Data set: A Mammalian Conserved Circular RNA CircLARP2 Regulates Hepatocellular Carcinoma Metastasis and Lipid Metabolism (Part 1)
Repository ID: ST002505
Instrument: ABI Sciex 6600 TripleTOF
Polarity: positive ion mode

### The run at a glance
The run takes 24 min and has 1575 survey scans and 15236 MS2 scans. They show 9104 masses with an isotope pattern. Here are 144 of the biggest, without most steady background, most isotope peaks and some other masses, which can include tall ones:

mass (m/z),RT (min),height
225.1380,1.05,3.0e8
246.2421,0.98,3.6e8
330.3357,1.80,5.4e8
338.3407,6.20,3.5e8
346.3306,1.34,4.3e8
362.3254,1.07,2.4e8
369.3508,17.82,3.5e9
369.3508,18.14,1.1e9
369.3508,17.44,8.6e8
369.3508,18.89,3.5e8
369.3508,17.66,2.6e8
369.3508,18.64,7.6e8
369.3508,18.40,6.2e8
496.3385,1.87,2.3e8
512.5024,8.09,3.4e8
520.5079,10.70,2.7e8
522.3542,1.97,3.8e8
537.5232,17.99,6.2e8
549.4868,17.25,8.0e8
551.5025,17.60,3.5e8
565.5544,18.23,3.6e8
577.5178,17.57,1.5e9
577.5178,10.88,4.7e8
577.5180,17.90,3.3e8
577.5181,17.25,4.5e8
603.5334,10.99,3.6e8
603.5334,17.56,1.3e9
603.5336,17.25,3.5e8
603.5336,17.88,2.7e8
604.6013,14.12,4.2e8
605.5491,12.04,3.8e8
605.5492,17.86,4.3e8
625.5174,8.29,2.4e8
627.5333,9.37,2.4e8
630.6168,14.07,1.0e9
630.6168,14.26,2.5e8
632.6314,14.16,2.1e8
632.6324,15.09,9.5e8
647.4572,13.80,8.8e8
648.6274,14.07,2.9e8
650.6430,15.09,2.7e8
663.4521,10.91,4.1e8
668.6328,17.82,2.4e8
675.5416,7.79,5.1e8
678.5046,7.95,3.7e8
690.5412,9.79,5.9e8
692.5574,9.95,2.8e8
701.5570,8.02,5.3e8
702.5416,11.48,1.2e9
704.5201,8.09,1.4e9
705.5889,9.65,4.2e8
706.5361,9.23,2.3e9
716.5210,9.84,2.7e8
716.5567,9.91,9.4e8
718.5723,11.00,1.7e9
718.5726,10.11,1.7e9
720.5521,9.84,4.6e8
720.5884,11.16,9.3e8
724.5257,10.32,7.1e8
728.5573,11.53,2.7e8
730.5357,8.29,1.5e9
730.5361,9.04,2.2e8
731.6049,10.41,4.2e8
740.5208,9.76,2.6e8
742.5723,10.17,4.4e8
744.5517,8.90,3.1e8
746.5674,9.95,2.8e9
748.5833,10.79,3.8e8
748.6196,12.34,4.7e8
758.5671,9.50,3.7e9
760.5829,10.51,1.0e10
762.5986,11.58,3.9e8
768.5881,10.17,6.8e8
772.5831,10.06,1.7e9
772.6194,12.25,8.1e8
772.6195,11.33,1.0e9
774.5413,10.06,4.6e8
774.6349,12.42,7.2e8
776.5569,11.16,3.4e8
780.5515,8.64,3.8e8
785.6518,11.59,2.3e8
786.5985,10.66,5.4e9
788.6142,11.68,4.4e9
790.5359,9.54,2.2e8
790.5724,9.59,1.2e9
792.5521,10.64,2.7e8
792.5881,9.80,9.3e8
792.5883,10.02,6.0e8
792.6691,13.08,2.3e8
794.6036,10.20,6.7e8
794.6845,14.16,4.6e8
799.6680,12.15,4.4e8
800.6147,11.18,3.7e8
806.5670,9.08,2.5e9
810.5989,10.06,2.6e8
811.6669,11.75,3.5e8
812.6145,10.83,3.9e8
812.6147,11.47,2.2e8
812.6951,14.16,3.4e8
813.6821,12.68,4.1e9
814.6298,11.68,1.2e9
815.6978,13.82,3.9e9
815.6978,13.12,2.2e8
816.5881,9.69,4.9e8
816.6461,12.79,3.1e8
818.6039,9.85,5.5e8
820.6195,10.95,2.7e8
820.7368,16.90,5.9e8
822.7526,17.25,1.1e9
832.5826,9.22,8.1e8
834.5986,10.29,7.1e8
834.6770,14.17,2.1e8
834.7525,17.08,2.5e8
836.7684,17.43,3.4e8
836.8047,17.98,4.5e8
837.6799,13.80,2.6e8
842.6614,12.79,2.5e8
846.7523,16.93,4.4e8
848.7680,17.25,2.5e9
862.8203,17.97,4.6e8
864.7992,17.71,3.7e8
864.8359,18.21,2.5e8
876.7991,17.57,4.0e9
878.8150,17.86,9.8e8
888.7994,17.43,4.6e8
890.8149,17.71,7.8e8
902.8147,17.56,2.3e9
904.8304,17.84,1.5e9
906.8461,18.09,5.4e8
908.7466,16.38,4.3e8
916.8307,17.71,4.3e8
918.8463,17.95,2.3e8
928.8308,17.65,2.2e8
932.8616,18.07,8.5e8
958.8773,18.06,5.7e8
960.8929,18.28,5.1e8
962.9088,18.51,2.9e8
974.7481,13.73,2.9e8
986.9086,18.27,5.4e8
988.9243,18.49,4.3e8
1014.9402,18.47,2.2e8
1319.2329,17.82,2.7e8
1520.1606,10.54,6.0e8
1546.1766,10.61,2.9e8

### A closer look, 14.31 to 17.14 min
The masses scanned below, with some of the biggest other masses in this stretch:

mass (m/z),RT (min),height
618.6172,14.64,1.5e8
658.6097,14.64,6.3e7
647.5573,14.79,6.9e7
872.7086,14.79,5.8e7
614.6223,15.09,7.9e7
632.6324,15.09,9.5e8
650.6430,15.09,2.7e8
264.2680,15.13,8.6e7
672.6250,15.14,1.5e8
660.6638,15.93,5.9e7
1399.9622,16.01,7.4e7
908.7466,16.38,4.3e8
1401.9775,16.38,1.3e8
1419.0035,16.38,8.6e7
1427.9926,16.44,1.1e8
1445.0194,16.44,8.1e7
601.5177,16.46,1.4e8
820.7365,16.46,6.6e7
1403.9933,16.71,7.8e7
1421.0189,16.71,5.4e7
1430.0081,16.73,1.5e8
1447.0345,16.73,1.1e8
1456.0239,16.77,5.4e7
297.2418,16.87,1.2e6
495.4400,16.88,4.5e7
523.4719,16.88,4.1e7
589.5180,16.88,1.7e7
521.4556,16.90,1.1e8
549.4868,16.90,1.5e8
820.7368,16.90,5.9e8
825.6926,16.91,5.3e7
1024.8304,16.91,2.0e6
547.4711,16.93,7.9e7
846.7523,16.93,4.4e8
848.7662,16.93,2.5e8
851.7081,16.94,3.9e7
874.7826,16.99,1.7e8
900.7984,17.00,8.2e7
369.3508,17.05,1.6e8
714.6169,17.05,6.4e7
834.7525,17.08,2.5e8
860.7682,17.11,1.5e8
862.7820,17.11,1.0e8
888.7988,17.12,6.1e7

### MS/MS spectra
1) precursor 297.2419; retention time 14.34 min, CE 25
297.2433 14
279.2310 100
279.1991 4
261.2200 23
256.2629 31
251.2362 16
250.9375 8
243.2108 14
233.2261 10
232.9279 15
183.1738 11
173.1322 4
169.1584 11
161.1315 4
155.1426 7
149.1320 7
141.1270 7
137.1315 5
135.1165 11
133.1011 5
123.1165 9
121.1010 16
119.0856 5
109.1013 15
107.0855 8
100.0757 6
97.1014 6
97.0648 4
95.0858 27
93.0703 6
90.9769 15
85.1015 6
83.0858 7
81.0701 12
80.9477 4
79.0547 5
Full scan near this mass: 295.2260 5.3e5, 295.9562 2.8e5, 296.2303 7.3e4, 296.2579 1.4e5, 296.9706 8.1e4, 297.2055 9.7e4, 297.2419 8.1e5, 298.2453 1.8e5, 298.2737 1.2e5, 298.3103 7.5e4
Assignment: Composition C18H33O3+; not identified further.

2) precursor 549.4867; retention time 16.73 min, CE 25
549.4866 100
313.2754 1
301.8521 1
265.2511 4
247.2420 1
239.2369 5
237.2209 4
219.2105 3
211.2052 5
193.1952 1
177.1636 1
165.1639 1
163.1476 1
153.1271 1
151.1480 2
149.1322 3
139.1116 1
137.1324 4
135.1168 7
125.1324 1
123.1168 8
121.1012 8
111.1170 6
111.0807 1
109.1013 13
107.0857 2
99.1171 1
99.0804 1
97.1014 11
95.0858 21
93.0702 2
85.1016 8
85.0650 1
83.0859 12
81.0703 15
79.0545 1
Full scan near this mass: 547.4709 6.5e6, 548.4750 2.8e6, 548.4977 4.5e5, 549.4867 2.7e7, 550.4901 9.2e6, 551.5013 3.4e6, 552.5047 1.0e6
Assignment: Composition C35H65O4+; not identified further. Estimated probability 1.00. Likely class: Glycerolipids.
Assigned peaks: 79.0545 C6H7+; 81.0703 C6H9+; 83.0859 C6H11+; 85.1016 C6H13+; 93.0702 C7H9+; 95.0858 C7H11+; 97.1014 C7H13+; 99.1171 C7H15+; 107.0857 C8H11+; 109.1013 C8H13+; 111.1170 C8H15+; 121.1012 C9H13+; 123.1168 C9H15+; 125.1324 C9H17+; 135.1168 C10H15+; 137.1324 C10H17+; 149.1322 C11H17+; 151.1480 C11H19+; 163.1476 C12H19+; 211.2052 C14H27O+; 219.2105 C16H27+; 237.2209 C16H29O+; 239.2369 C16H31O+; 247.2420 C18H31+; 549.4866 precursor

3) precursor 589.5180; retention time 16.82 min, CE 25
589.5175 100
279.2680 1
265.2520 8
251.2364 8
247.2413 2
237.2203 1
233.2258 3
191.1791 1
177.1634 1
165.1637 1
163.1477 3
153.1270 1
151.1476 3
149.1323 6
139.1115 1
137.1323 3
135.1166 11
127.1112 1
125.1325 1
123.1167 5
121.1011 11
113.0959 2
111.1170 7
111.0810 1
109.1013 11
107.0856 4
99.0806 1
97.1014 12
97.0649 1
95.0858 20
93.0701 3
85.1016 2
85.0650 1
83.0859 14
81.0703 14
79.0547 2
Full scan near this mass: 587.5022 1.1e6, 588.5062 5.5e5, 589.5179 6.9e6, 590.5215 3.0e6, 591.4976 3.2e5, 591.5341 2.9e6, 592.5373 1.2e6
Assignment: Composition C38H69O4+; not identified further. Estimated probability 0.99. Likely class: Glycerolipids.
Assigned peaks: 79.0547 C6H7+; 81.0703 C6H9+; 83.0859 C6H11+; 85.0650 C5H9O+; 85.1016 C6H13+; 93.0701 C7H9+; 95.0858 C7H11+; 97.0649 C6H9O+; 97.1014 C7H13+; 99.0806 C6H11O+; 107.0856 C8H11+; 109.1013 C8H13+; 111.0810 C7H11O+; 111.1170 C8H15+; 113.0959 C7H13O+; 121.1011 C9H13+; 123.1167 C9H15+; 125.1325 C9H17+; 135.1166 C10H15+; 137.1323 C10H17+; 139.1115 C9H15O+; 149.1323 C11H17+; 151.1476 C11H19+; 153.1270 C10H17O+; 163.1477 C12H19+; 165.1637 C12H21+; 177.1634 C13H21+; 233.2258 C17H29+; 247.2413 C18H31+; 251.2364 C17H31O+; 265.2520 C18H33O+; 279.2680 C19H35O+; 589.5175 precursor

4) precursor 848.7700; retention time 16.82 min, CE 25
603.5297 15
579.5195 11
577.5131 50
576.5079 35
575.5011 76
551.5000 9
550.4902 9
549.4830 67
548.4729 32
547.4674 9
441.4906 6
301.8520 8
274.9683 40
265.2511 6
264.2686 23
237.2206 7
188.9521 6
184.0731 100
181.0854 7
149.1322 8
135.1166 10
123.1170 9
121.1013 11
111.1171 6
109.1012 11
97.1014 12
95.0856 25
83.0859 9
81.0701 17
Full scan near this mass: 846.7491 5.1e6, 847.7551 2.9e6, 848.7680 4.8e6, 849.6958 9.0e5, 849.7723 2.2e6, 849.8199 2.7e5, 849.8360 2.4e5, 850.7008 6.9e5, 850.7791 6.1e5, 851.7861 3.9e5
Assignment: Small ions: 149.1322 C11H17+, 135.1166 C10H15+, 123.1170 C9H15+, 121.1013 C9H13+, 111.1171 C8H15+, 109.1012 C8H13+, 97.1014 C7H13+, 95.0856 C7H11+, 83.0859 C6H11+, 81.0701 C6H9+.

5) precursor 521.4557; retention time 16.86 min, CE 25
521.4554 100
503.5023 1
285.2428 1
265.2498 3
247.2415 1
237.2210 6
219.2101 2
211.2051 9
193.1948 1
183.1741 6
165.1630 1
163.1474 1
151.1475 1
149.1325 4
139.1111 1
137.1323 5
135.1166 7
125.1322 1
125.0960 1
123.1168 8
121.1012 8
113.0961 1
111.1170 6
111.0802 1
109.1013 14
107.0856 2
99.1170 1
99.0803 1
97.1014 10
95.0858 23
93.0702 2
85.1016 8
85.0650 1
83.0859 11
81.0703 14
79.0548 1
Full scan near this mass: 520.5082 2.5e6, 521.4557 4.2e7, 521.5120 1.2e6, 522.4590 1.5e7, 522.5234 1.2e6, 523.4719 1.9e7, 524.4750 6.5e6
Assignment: Composition C33H61O4+; not identified further. Estimated probability 1.00. Likely class: Glycerolipids.
Assigned peaks: 79.0548 C6H7+; 81.0703 C6H9+; 83.0859 C6H11+; 85.0650 C5H9O+; 85.1016 C6H13+; 93.0702 C7H9+; 95.0858 C7H11+; 97.1014 C7H13+; 107.0856 C8H11+; 109.1013 C8H13+; 111.0802 C7H11O+; 111.1170 C8H15+; 121.1012 C9H13+; 123.1168 C9H15+; 135.1166 C10H15+; 137.1323 C10H17+; 149.1325 C11H17+; 151.1475 C11H19+; 163.1474 C12H19+; 165.1630 C12H21+; 183.1741 C12H23O+; 211.2051 C14H27O+; 219.2101 C16H27+; 237.2210 C16H29O+; 247.2415 C18H31+; 521.4554 precursor

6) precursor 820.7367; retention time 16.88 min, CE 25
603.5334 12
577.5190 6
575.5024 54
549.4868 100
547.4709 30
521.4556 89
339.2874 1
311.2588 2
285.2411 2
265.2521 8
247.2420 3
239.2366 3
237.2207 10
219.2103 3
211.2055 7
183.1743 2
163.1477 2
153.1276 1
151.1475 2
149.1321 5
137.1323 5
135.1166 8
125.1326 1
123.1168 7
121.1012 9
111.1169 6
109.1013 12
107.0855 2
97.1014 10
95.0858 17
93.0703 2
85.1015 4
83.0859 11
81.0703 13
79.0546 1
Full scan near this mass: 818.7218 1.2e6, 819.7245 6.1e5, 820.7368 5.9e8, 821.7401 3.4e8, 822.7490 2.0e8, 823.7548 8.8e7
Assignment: Level 3: TG 48:2 | C51H94O6 | [M+NH4]+.
Assigned peaks: 81.0703 C6H9+; 83.0859 C6H11+; 95.0858 C7H11+; 97.1014 C7H13+; 109.1013 C8H13+; 111.1169 C8H15+; 121.1012 C9H13+; 123.1168 C9H15+; 135.1166 C10H15+; 137.1323 C10H17+; 149.1321 C11H17+; 211.2055 C14H27O+; 237.2207 C16H29O+; 265.2521 C18H33O+; 521.4556 C33H61O4+; 547.4709 C35H63O4+; 549.4868 C35H65O4+; 575.5024 C37H67O4+; 577.5190 C37H69O4+; 603.5334 C39H71O4+

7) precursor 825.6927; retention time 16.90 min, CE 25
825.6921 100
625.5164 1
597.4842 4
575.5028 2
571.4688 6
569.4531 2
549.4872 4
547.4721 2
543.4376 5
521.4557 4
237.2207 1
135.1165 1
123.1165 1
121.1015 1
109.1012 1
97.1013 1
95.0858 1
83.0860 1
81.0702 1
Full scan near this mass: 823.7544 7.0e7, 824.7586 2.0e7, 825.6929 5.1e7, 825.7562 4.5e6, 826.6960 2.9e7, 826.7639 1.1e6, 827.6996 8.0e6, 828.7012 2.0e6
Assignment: Appears at about the same time as scan 6, and the two masses fit one molecule, C51H94O6, as [M+NH4]+ there and [M+Na]+ here. The ion is then C51H94NaO6+.
Assigned peaks: 81.0702 C6H9+; 83.0860 C6H11+; 95.0858 C7H11+; 97.1013 C7H13+; 109.1012 C8H13+; 121.1015 C9H13+; 123.1165 C9H15+; 135.1165 C10H15+; 237.2207 C16H29O+; 543.4376 C33H60NaO4+; 547.4721 C35H63O4+; 569.4531 C35H62NaO4+; 571.4688 C35H64NaO4+; 597.4842 C37H66NaO4+; 625.5164 C39H70NaO4+; 825.6921 precursor

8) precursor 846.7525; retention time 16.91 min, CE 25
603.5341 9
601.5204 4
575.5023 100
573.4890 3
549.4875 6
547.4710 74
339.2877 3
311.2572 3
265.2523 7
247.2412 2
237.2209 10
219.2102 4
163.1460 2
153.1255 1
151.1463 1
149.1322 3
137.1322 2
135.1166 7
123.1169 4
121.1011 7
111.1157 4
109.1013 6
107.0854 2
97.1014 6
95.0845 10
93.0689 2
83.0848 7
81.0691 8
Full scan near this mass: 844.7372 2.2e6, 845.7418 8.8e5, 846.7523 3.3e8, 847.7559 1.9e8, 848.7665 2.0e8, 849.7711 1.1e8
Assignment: triacylglycerol; TG 50:3; C53H96O6; [M+NH4]+.
Assigned peaks: 81.0691 C6H9+; 83.0848 C6H11+; 97.1014 C7H13+; 109.1013 C8H13+; 121.1011 C9H13+; 123.1169 C9H15+; 135.1166 C10H15+; 237.2209 C16H29O+; 265.2523 C18H33O+; 547.4710 C35H63O4+; 549.4875 C35H65O4+; 575.5023 C37H67O4+; 601.5204 C39H69O4+; 603.5341 C39H71O4+

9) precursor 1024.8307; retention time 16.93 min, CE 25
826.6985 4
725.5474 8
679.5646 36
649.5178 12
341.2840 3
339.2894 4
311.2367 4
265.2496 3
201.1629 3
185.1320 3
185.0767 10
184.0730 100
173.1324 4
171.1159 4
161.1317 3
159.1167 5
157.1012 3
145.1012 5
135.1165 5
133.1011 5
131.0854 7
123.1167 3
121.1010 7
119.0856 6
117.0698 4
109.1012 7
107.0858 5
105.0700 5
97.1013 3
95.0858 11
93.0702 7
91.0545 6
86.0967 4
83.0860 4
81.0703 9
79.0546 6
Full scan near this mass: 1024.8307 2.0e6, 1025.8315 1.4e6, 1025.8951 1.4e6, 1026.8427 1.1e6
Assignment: C67H110NO6+ fits the precursor's mass; [M+NH4]+ of C67H106O6. Structure not assigned.
Assigned peaks: 79.0546 C6H7+; 81.0703 C6H9+; 91.0545 C7H7+; 93.0702 C7H9+; 95.0858 C7H11+; 105.0700 C8H9+; 107.0858 C8H11+; 109.1012 C8H13+; 117.0698 C9H9+; 119.0856 C9H11+; 121.1010 C9H13+; 131.0854 C10H11+; 133.1011 C10H13+; 135.1165 C10H15+; 145.1012 C11H13+; 159.1167 C12H15+; 339.2894 C21H39O3+; 649.5178 C43H69O4+; 679.5646 C45H75O4+

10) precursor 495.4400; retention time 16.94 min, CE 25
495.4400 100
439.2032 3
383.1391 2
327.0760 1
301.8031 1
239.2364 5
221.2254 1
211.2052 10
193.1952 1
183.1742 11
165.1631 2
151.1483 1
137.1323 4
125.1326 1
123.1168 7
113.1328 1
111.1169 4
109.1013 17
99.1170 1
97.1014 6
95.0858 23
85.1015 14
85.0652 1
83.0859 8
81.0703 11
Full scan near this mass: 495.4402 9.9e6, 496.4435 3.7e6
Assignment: Tentative composition C31H59O4+. Estimated probability 0.80.
Assigned peaks: 81.0703 C6H9+; 83.0859 C6H11+; 85.1015 C6H13+; 95.0858 C7H11+; 97.1014 C7H13+; 99.1170 C7H15+; 109.1013 C8H13+; 111.1169 C8H15+; 123.1168 C9H15+; 137.1323 C10H17+; 165.1631 C12H21+; 183.1742 C12H23O+; 193.1952 C14H25+; 211.2052 C14H27O+; 239.2364 C16H31O+; 495.4400 precursor

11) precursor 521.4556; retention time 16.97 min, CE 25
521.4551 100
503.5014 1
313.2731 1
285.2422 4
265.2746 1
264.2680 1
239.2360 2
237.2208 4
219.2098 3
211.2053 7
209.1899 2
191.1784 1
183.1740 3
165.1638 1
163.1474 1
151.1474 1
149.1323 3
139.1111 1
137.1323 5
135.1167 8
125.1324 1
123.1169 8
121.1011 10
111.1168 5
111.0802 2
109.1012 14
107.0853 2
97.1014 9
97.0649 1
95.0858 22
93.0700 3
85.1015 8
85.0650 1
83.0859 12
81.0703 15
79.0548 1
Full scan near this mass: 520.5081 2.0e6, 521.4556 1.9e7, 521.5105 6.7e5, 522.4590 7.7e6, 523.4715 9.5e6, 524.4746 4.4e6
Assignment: Appears at about the same time as scan 6, which has this ion among its fragments, so it may be a piece broken off in the ion source. Going by this scan only: Composition C33H61O4+; not identified further. Estimated probability 1.00. Likely class: Glycerolipids.
Assigned peaks: 79.0548 C6H7+; 81.0703 C6H9+; 83.0859 C6H11+; 85.0650 C5H9O+; 85.1015 C6H13+; 93.0700 C7H9+; 95.0858 C7H11+; 97.0649 C6H9O+; 97.1014 C7H13+; 107.0853 C8H11+; 109.1012 C8H13+; 111.0802 C7H11O+; 111.1168 C8H15+; 121.1011 C9H13+; 123.1169 C9H15+; 125.1324 C9H17+; 135.1167 C10H15+; 137.1323 C10H17+; 139.1111 C9H15O+; 149.1323 C11H17+; 151.1474 C11H19+; 163.1474 C12H19+; 183.1740 C12H23O+; 209.1899 C14H25O+; 211.2053 C14H27O+; 237.2208 C16H29O+; 285.2422 C17H33O3+; 313.2731 C19H37O3+; 521.4551 precursor

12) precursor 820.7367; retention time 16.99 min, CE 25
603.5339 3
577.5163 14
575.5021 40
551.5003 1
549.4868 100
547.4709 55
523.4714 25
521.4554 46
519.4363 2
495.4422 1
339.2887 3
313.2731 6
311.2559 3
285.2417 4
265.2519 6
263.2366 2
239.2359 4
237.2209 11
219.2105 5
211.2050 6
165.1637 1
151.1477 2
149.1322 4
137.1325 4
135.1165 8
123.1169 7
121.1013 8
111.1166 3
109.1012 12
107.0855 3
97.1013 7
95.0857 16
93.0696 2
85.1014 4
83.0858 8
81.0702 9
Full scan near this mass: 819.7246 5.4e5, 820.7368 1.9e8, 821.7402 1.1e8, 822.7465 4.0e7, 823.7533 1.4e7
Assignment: Level 3: TG 48:2 | C51H94O6 | [M+NH4]+.
Assigned peaks: 81.0702 C6H9+; 83.0858 C6H11+; 85.1014 C6H13+; 95.0857 C7H11+; 97.1013 C7H13+; 109.1012 C8H13+; 121.1013 C9H13+; 123.1169 C9H15+; 135.1165 C10H15+; 137.1325 C10H17+; 211.2050 C14H27O+; 219.2105 C16H27+; 237.2209 C16H29O+; 265.2519 C18H33O+; 285.2417 C17H33O3+; 313.2731 C19H37O3+; 521.4554 C33H61O4+; 523.4714 C33H63O4+; 547.4709 C35H63O4+; 549.4868 C35H65O4+; 575.5021 C37H67O4+

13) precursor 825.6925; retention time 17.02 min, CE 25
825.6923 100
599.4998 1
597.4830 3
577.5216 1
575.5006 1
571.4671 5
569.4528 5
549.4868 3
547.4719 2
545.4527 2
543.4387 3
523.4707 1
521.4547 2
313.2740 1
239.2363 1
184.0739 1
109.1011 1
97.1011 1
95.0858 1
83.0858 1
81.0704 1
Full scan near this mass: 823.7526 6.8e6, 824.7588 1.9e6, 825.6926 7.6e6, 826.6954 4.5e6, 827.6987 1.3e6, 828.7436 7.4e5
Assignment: Appears at about the same time as scan 6, and the two masses fit one molecule, C51H94O6, as [M+NH4]+ there and [M+Na]+ here. The ion is then C51H94NaO6+.
Assigned peaks: 81.0704 C6H9+; 83.0858 C6H11+; 95.0858 C7H11+; 97.1011 C7H13+; 109.1011 C8H13+; 239.2363 C16H31O+; 313.2740 C19H37O3+; 521.4547 C31H62NaO4+; 523.4707 C31H64NaO4+; 543.4387 C33H60NaO4+; 569.4528 C35H62NaO4+; 575.5006 C35H68NaO4+; 599.4998 C37H68NaO4+; 825.6923 precursor

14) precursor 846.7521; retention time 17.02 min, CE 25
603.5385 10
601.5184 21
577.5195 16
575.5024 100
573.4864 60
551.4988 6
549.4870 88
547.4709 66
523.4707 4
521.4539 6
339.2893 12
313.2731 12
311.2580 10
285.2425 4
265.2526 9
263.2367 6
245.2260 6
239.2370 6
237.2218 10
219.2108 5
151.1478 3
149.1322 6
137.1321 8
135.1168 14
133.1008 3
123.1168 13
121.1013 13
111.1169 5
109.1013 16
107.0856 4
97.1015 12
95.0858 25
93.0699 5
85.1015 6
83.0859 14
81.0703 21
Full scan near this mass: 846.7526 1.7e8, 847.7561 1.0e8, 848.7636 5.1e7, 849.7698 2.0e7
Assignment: triacylglycerol; TG 50:3; C53H96O6; [M+NH4]+.
Assigned peaks: 81.0703 C6H9+; 83.0859 C6H11+; 85.1015 C6H13+; 93.0699 C7H9+; 95.0858 C7H11+; 97.1015 C7H13+; 107.0856 C8H11+; 109.1013 C8H13+; 111.1169 C8H15+; 121.1013 C9H13+; 123.1168 C9H15+; 135.1168 C10H15+; 137.1321 C10H17+; 149.1322 C11H17+; 219.2108 C16H27+; 237.2218 C16H29O+; 239.2370 C16H31O+; 245.2260 C18H29+; 263.2367 C18H31O+; 265.2526 C18H33O+; 311.2580 C19H35O3+; 313.2731 C19H37O3+; 339.2893 C21H39O3+; 547.4709 C35H63O4+; 549.4870 C35H65O4+; 573.4864 C37H65O4+; 575.5024 C37H67O4+; 577.5195 C37H69O4+; 601.5184 C39H69O4+

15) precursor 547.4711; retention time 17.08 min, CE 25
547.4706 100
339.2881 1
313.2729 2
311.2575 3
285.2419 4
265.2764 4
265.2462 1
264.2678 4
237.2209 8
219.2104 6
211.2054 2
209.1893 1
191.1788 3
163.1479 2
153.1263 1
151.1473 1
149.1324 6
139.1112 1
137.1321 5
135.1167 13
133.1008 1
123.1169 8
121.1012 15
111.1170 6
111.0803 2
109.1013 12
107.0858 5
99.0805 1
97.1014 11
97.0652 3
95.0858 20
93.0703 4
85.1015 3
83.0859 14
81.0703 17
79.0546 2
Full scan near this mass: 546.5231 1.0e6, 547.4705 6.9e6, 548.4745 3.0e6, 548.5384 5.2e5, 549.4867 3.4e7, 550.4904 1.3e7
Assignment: Appears at about the same time as scan 6, which has this ion among its fragments, so it may be a piece formed before the scan. From this scan alone: Composition C35H63O4+; not identified further. Estimated probability 0.99. Likely class: Glycerolipids.
Assigned peaks: 79.0546 C6H7+; 81.0703 C6H9+; 83.0859 C6H11+; 85.1015 C6H13+; 93.0703 C7H9+; 95.0858 C7H11+; 97.0652 C6H9O+; 97.1014 C7H13+; 99.0805 C6H11O+; 107.0858 C8H11+; 109.1013 C8H13+; 111.0803 C7H11O+; 111.1170 C8H15+; 121.1012 C9H13+; 123.1169 C9H15+; 133.1008 C10H13+; 135.1167 C10H15+; 137.1321 C10H17+; 139.1112 C9H15O+; 149.1324 C11H17+; 151.1473 C11H19+; 163.1479 C12H19+; 191.1788 C14H23+; 209.1893 C14H25O+; 211.2054 C14H27O+; 219.2104 C16H27+; 237.2209 C16H29O+; 285.2419 C17H33O3+; 311.2575 C19H35O3+; 547.4706 precursor

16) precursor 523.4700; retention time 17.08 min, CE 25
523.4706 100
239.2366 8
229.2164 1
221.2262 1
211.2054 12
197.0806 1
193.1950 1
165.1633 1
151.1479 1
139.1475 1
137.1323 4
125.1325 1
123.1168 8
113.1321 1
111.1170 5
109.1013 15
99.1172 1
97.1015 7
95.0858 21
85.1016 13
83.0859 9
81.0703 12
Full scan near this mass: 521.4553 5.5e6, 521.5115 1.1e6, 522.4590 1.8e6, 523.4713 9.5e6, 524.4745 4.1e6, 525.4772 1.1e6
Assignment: Appears at about the same time as scan 12, which has this ion among its fragments, so it may be a piece formed before the scan. From this scan alone: Tentative composition C33H63O4+. Estimated probability 0.66.
Assigned peaks: 81.0703 C6H9+; 83.0859 C6H11+; 85.1016 C6H13+; 95.0858 C7H11+; 97.1015 C7H13+; 99.1172 C7H15+; 109.1013 C8H13+; 111.1170 C8H15+; 123.1168 C9H15+; 125.1325 C9H17+; 137.1323 C10H17+; 151.1479 C11H19+; 193.1950 C14H25+; 211.2054 C14H27O+; 221.2262 C16H29+; 239.2366 C16H31O+; 523.4706 precursor

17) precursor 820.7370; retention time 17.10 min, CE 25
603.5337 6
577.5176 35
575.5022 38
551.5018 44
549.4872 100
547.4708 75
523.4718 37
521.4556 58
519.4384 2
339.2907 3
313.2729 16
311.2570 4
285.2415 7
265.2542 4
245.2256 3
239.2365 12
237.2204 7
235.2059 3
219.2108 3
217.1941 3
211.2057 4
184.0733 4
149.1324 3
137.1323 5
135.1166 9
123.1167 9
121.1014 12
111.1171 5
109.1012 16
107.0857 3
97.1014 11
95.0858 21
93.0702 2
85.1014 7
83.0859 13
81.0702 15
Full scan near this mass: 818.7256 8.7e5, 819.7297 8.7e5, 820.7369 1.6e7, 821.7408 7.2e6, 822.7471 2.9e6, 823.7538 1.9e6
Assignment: Lipid: TG 48:2 (C51H94O6, [M+NH4]+). Only the total of carbons and double bonds is known.
Assigned peaks: 81.0702 C6H9+; 83.0859 C6H11+; 85.1014 C6H13+; 95.0858 C7H11+; 97.1014 C7H13+; 109.1012 C8H13+; 111.1171 C8H15+; 121.1014 C9H13+; 123.1167 C9H15+; 135.1166 C10H15+; 137.1323 C10H17+; 211.2057 C14H27O+; 239.2365 C16H31O+; 521.4556 C33H61O4+; 523.4718 C33H63O4+; 547.4708 C35H63O4+; 549.4872 C35H65O4+; 575.5022 C37H67O4+; 603.5337 C39H71O4+

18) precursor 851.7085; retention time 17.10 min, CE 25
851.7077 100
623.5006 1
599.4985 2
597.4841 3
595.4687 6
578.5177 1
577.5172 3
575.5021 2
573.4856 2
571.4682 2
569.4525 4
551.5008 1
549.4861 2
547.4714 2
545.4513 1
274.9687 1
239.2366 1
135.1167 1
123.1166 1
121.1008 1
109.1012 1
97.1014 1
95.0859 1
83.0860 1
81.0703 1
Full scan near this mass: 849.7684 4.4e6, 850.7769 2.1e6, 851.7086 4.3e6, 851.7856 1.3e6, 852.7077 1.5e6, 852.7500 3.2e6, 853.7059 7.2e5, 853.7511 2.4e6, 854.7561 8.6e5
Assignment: Appears at about the same time as scan 8, and together they fit one molecule, C53H96O6, as [M+NH4]+ there and [M+Na]+ here. That would make the ion C53H96NaO6+.
Assigned peaks: 81.0703 C6H9+; 83.0860 C6H11+; 95.0859 C7H11+; 97.1014 C7H13+; 109.1012 C8H13+; 121.1008 C9H13+; 123.1166 C9H15+; 135.1167 C10H15+; 239.2366 C16H31O+; 549.4861 C33H66NaO4+; 551.5008 C33H68NaO4+; 573.4856 C35H66NaO4+; 577.5172 C35H70NaO4+; 595.4687 C37H64NaO4+; 597.4841 C37H66NaO4+; 623.5006 C39H68NaO4+; 851.7077 precursor

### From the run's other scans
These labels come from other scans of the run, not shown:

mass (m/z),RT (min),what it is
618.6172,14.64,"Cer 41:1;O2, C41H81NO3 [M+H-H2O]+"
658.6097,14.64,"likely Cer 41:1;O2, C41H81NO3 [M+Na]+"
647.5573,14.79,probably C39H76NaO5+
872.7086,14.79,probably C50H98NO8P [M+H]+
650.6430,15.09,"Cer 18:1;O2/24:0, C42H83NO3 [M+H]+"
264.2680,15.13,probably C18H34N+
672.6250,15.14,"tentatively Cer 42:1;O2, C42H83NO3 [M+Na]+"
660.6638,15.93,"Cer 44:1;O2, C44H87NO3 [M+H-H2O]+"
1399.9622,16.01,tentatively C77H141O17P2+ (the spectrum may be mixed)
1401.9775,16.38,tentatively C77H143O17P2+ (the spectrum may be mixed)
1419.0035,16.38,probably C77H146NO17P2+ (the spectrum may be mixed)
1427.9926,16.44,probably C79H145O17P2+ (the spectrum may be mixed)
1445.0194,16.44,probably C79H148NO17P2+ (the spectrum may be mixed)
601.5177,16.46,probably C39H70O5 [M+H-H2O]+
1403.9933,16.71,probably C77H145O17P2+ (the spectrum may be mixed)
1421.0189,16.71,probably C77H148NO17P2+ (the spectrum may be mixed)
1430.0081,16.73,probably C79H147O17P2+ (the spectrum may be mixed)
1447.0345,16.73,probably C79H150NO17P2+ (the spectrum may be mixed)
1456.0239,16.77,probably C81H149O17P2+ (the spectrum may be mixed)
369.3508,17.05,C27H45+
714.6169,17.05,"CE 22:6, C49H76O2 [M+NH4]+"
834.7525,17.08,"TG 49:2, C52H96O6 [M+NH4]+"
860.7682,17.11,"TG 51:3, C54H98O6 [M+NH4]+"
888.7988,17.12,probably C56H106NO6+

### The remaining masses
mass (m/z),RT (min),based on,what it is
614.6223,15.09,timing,probably [M+H-2H2O]+ of the molecule that gives 650.6430 (Cer 18:1;O2/24:0)
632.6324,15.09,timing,probably [M+H-H2O]+ of the molecule that gives 650.6430 (Cer 18:1;O2/24:0)
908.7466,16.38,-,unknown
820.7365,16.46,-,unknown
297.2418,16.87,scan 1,probably C18H33O3+
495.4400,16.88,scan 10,tentatively C31H59O4+
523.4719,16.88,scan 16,tentatively C33H63O4+
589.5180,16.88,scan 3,C38H69O4+
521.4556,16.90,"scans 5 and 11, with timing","C33H61O4+, probably an in-source fragment of the molecule that gives 820.7368 (TG 48:2)"
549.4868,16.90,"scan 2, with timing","C35H65O4+, probably an in-source fragment of the molecule that gives 820.7368 (TG 48:2)"
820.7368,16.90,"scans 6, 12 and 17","TG 48:2, C51H94O6 [M+NH4]+"
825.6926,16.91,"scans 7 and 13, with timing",probably [M+Na]+ of the molecule that gives 820.7368 (TG 48:2)
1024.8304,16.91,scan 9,probably C67H106O6 [M+NH4]+
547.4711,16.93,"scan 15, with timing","C35H63O4+, probably an in-source fragment of the molecule that gives 820.7368 (TG 48:2)"
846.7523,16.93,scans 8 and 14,"TG 50:3, C53H96O6 [M+NH4]+"
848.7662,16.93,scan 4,unknown
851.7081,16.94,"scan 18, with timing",probably [M+Na]+ of the molecule that gives 846.7523 (TG 50:3)
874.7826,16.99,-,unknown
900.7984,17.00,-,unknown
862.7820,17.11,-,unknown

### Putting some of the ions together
- At 15.09 min, 3 masses probably come from one molecule, Cer 18:1;O2/24:0 (C42H83NO3): 650.6430 [M+H]+, 632.6324 [M+H-H2O]+ and 614.6223 [M+H-2H2O]+.
- At 16.90 min, 5 masses probably come from one molecule, TG 48:2 (C51H94O6): 820.7368 [M+NH4]+, 825.6926 [M+Na]+, 521.4556 fragment, 547.4711 fragment and 549.4868 fragment.
- At 16.93 min, 2 masses probably come from one molecule, TG 50:3 (C53H96O6): 846.7523 [M+NH4]+ and 851.7081 [M+Na]+.